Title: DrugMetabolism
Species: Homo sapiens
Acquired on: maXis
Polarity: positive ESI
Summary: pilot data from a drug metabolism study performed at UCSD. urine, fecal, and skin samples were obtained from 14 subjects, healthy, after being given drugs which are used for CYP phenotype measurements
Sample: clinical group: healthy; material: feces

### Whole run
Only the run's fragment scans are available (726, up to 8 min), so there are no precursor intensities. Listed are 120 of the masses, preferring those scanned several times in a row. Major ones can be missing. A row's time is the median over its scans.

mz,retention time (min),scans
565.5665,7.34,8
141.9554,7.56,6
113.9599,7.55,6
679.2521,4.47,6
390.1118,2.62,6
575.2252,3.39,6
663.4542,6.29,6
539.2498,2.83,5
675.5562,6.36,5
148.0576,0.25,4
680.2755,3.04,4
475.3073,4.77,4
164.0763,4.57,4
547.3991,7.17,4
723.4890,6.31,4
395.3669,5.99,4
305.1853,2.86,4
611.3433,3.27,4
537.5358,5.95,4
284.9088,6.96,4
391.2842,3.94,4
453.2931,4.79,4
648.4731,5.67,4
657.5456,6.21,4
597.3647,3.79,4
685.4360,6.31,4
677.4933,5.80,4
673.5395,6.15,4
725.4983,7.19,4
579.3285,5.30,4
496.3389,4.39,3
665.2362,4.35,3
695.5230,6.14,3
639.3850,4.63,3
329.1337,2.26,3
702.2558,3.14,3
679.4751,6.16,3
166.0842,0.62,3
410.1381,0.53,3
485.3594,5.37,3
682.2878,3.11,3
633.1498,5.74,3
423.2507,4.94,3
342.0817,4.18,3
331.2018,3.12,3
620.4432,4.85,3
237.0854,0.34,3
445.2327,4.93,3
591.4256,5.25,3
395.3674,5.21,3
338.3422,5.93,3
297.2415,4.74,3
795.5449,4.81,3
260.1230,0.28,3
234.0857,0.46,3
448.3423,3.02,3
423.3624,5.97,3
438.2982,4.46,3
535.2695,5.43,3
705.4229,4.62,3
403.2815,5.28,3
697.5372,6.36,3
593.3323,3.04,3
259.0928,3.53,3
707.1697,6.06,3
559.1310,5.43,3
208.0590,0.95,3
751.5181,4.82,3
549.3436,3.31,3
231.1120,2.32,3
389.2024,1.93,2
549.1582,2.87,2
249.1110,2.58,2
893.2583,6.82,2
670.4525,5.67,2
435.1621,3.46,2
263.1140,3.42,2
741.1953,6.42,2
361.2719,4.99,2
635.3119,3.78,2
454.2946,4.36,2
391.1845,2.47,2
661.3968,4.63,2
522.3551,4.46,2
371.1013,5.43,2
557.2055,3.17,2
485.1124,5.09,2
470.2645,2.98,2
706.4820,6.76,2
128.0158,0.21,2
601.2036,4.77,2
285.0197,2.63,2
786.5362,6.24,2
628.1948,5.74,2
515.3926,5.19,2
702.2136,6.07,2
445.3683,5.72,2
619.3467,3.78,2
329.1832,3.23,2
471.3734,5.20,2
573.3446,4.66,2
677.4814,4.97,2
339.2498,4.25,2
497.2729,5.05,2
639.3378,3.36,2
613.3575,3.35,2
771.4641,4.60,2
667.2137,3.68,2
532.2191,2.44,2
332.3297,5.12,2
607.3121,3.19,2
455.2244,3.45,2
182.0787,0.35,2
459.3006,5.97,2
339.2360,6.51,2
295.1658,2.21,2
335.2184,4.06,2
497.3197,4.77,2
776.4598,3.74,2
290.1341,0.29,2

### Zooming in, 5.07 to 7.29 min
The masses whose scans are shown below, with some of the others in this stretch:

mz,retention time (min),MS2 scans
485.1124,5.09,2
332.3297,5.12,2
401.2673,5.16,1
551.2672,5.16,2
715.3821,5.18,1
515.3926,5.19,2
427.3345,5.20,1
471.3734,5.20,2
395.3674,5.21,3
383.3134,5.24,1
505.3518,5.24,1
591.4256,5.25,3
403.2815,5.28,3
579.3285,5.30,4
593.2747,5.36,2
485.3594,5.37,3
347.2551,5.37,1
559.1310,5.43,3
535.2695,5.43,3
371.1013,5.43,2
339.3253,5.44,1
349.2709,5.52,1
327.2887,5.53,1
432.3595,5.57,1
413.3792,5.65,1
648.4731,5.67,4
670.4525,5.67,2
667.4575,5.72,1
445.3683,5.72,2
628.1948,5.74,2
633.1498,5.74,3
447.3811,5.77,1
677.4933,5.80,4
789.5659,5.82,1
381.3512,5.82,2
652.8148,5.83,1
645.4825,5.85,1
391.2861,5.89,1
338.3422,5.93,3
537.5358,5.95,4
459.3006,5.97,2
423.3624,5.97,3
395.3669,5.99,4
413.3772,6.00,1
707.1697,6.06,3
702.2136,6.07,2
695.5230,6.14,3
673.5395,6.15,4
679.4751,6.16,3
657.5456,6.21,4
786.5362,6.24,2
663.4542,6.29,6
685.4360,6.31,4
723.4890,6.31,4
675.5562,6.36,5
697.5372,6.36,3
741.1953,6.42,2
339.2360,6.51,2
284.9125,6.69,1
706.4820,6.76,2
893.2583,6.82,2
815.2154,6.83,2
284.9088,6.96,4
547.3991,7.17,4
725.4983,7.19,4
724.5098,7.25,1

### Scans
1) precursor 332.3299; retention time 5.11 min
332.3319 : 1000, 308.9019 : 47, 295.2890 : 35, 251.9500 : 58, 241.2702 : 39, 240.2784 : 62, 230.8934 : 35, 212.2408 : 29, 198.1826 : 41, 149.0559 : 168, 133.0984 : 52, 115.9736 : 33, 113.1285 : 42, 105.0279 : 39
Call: The ion is C23H42N+. A better scan would help confirm this.

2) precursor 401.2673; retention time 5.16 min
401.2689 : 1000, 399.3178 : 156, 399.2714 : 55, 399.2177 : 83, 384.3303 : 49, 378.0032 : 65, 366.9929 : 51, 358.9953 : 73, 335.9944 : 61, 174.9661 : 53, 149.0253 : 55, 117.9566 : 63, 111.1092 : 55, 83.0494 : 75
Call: Ion formula probably C23H38NaO4+. Another ion of the same compound would help confirm this.

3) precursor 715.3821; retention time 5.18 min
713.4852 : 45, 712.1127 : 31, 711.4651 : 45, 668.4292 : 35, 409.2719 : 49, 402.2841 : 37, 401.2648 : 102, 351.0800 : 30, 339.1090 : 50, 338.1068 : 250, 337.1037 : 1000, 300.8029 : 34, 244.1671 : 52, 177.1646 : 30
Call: Tentative formulas, best first: C43H55O9+, score 0.11. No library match.

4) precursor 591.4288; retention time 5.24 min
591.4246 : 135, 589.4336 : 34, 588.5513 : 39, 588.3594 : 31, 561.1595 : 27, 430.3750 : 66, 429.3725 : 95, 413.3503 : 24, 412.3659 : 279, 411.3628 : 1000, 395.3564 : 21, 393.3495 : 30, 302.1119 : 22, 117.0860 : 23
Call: C35H59O7+; most likely C35H58O7 as [M+H]+. No structure assigned.
Ranked candidates for C35H58O7 [M+H]+: CCC(CCC(C)C1CCC2C3C(=O)C=C4CC(OC5OC(CO)C(O)C(O)C5O)CCC4(C)C3CCC12C)C(C)C, p=47%; other, p=53%
Assigned peaks: 591.4246 C35H59O7+ (precursor); 429.3725 C29H49O2+ (C6H10O5 lost); 411.3628 C29H47O+ (C6H12O6 lost)

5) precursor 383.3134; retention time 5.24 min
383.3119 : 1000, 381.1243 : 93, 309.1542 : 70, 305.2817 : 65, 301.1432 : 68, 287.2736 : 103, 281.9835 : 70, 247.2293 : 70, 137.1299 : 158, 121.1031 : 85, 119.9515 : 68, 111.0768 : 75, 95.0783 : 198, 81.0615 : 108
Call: Ion formula probably C23H43O4+. A better scan would help confirm this.

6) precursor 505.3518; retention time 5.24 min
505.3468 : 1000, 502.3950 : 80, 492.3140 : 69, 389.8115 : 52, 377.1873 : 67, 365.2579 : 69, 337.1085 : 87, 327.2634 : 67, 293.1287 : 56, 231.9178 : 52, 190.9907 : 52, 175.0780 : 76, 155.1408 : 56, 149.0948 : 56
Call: Ion formula probably C28H50NaO6+. Another ion of the same compound would help confirm this.

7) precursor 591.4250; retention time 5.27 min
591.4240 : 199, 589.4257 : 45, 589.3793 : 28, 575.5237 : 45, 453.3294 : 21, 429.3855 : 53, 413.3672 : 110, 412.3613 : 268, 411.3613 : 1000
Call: C35H59O7+; most likely C35H58O7 as [M+H]+. No structure assigned. A better scan would help confirm this.
Ranked candidates for C35H58O7 [M+H]+: CCC(CCC(C)C1CCC2C3C(=O)C=C4CC(OC5OC(CO)C(O)C(O)C5O)CCC4(C)C3CCC12C)C(C)C, p=33%; other, p=67%
Assigned peaks: 591.4240 C35H59O7+ (precursor); 411.3613 C29H47O+ (C6H12O6 lost)

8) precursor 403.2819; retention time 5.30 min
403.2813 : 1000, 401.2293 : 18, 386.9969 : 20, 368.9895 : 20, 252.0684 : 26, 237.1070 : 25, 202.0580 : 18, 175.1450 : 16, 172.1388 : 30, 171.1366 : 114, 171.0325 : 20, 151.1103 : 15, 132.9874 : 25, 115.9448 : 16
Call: Ion formula probably C23H40NaO4+. A better scan would help confirm this.

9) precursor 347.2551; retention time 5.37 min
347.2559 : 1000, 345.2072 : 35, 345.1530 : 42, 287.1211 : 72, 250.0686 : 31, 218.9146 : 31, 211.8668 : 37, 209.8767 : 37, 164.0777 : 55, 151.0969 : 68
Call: Ion formula probably C20H36NaO3+. Another ion of the same compound would help confirm this.

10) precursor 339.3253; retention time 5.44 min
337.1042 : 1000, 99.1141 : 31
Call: The ion is C22H43O2+. A better scan would help confirm this. Some main peaks are unassigned, so the spectrum may be mixed.

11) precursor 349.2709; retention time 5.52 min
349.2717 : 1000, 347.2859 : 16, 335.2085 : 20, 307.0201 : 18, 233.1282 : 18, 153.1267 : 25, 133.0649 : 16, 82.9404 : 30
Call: Ion formula probably C22H37O3+. A better scan would help confirm this.

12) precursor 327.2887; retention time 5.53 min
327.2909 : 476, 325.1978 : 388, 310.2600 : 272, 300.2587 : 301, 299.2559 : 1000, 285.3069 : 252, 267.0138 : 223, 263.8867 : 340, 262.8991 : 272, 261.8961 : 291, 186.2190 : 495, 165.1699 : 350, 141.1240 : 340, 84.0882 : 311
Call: The ion is C20H39O3+. A better scan would help confirm this.

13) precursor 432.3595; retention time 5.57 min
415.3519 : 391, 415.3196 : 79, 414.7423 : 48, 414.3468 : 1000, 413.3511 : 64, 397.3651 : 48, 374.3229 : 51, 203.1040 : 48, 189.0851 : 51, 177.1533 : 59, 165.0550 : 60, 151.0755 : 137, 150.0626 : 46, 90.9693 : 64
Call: Precursor loses H2O to 414.3468. Tentative formulas, best first: C26H46N3O2+, score 0.65; C24H51NO3P+, score 0.13. Top candidate: [M+H]+ of C26H45N3O2. Under C26H46N3O2+: fragment formulas: 414.3468 C26H44N3O+, 151.0755 C9H11O2+. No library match.

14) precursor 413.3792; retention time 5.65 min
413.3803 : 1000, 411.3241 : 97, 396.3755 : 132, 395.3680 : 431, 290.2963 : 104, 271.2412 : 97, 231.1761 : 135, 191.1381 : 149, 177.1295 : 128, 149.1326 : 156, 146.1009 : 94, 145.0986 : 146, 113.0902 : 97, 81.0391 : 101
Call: Ion formula probably C29H49O+.

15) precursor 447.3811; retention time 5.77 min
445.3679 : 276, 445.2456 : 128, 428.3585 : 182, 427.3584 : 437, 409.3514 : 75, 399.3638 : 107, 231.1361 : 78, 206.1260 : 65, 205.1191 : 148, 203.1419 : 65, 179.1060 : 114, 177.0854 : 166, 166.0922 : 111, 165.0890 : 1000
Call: Ion formula probably C29H51O3+.
Ranked candidates for C29H50O3 [M+H]+: Cc1c(C)c2c(c(C)c1O)CCC(C)(CCCC(C)CC(O)CC(C)CCCC(C)C)O2, p=33%; 13-hydroxy-alpha-tocopherol, Cc1c(C)c2c(c(C)c1O)CCC(C)(CCCC(C)CCCC(C)CCCC(C)CO)O2, p=4%; other, p=63%
Assigned peaks: 399.3638 C28H47O+ (CH4O2 lost); 231.1361 C15H19O2+; 203.1419 C14H19O+; 179.1060 C11H15O2+; 165.0890 C10H13O2+

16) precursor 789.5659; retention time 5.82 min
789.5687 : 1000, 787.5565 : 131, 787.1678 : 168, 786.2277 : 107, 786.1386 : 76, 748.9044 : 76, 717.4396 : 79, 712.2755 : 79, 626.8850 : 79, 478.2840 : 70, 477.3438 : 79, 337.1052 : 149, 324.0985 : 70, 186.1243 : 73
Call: The ion is C48H78NaO7+. Another ion of the same compound would help confirm this.

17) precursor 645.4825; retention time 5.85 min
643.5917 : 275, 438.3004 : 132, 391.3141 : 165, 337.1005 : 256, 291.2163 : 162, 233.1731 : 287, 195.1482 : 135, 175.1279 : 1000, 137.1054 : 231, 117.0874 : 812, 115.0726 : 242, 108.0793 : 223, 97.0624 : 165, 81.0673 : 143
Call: Ion formula probably C36H67O9+. The selected precursor is its M+2 isotope peak.

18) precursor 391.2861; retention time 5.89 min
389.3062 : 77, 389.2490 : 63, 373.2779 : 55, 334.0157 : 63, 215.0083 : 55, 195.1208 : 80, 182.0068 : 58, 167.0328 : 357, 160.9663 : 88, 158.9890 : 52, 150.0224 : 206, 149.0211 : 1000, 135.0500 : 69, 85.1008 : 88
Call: C24H39O4+; most likely C24H38O4 as [M+H]+. No structure assigned.
Assigned peaks: 167.0328 C8H7O4+; 149.0211 C8H5O3+; 85.1008 C6H13+

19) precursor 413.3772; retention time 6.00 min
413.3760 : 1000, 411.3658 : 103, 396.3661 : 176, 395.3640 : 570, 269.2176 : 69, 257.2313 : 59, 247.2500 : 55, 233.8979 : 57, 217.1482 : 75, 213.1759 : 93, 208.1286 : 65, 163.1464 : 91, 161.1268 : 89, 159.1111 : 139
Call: Ion formula probably C29H49O+.

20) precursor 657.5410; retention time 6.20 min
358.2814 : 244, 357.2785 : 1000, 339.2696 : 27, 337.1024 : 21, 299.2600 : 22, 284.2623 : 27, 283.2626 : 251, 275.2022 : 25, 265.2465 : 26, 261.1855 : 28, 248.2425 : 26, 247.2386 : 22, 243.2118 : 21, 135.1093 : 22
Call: C42H73O5+; most likely C42H72O5 as [M+H]+. No structure assigned.
Ranked candidates for C42H72O5 [M+H]+: CCCCCCCCC=CCCCCCCCC(=O)OC1CCC2(C)C(CCC3C2CC(O)C2(C)C(C(C)CCC(=O)O)CCC32)C1, p=24%; CCCCCCCCC=CCCCCCCCC(=O)OC1CCC2(C)C(C1)CC(O)C1C2CCC2(C)C(C(C)CCC(=O)O)CCC12 (in silico), p=5%; other, p=71%
Assigned peaks: 357.2785 C24H37O2+; 283.2626 C18H35O2+

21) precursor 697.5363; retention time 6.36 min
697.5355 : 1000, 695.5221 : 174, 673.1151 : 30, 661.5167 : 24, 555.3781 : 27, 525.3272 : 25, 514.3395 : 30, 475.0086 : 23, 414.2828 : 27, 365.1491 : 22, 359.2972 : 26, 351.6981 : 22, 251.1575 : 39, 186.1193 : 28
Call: Ion formula probably C42H74NaO6+. Another ion of the same compound would help confirm this.

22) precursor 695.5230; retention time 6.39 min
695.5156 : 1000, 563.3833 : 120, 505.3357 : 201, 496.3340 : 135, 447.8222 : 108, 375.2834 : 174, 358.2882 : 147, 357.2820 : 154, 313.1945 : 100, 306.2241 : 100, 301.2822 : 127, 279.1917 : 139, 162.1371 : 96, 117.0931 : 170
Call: Ion formula probably C42H72NaO6+. Another ion of the same compound would help confirm this.

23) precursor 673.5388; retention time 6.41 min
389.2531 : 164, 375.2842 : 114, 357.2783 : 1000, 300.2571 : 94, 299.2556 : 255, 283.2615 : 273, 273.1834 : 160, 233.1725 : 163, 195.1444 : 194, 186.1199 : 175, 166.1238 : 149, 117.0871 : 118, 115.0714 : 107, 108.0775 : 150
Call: Ion formula probably C42H73O6+. A better scan would help confirm this.
Assigned peaks: 375.2842 C24H39O3+; 357.2783 C24H37O2+; 299.2556 C18H35O3+; 283.2615 C18H35O2+; 273.1834 C18H25O2+; 233.1725 C12H25O4+

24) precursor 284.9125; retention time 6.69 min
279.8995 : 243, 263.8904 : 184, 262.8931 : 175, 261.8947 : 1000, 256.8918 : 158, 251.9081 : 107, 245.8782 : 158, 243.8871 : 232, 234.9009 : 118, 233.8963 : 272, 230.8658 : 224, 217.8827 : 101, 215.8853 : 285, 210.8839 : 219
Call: Reads as inorganic or metal-containing ion. A better scan would help confirm this.

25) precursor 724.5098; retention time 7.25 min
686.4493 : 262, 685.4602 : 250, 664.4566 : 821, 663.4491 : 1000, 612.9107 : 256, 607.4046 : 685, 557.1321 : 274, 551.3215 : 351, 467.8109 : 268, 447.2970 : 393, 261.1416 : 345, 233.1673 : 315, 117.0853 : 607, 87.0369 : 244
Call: Tentative formulas, best first: C37H75NO10P+, score 0.10. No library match.

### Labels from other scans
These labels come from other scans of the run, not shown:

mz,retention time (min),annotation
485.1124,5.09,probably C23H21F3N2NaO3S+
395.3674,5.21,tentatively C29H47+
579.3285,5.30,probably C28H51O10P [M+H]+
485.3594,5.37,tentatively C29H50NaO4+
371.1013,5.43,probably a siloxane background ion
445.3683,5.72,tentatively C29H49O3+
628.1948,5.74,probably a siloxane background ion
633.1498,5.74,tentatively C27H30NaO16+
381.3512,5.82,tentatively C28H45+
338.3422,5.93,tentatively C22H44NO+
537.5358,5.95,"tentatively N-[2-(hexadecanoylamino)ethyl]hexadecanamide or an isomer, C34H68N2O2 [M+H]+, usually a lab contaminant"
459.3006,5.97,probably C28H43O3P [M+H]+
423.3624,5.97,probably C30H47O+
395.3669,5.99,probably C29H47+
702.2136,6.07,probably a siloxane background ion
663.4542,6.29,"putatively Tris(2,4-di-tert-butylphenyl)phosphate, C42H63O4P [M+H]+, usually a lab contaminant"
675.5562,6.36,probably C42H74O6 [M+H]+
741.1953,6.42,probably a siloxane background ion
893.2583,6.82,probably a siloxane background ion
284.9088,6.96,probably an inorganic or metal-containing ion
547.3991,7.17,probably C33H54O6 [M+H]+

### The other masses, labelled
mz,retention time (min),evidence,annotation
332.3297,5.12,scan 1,probably C23H42N+
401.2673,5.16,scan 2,tentatively C23H38NaO4+
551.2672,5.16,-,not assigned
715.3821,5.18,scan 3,not assigned
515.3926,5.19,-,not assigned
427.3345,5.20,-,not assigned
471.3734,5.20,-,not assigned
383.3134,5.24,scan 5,tentatively C23H43O4+
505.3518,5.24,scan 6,tentatively C28H50NaO6+
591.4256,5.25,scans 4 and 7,probably C35H58O7 [M+H]+
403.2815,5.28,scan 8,tentatively C23H40NaO4+
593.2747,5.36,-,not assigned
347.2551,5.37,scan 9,tentatively C20H36NaO3+
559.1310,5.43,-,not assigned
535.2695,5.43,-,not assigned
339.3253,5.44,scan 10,probably C22H43O2+ (the spectrum may be mixed)
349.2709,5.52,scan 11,tentatively C22H37O3+
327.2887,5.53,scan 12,probably C20H39O3+
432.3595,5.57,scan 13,not assigned
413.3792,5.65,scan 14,tentatively C29H49O+
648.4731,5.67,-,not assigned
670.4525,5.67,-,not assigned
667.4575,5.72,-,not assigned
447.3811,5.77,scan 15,tentatively C29H51O3+
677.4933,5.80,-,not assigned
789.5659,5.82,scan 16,probably C48H78NaO7+
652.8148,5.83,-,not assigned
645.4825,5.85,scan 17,perhaps an isotope peak of C36H67O9+
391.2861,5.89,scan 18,probably C24H38O4 [M+H]+
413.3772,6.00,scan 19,tentatively C29H49O+
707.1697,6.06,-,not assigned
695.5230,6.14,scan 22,tentatively C42H72NaO6+
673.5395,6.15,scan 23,tentatively C42H73O6+
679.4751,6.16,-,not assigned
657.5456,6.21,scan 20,probably C42H72O5 [M+H]+
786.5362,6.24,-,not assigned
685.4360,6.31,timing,"probably [M+Na]+ of the molecule that gives 663.4542 (putatively Tris(2,4-di-tert-butylphenyl)phosphate), usually a lab contaminant"
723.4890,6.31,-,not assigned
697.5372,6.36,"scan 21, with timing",probably [M+Na]+ of the molecule that gives 675.5562 (C42H74O6)
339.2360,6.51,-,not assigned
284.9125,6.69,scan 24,probably an inorganic or metal-containing ion
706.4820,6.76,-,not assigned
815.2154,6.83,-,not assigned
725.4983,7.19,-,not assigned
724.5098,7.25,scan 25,not assigned

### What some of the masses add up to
- At 6.29 min, 2 masses probably come from one molecule, putatively Tris(2,4-di-tert-butylphenyl)phosphate (C42H63O4P), usually a lab contaminant: 663.4542 [M+H]+ and 685.4360 [M+Na]+.
- At 6.36 min, 2 masses probably come from one molecule, C42H74O6: 675.5562 [M+H]+ and 697.5372 [M+Na]+.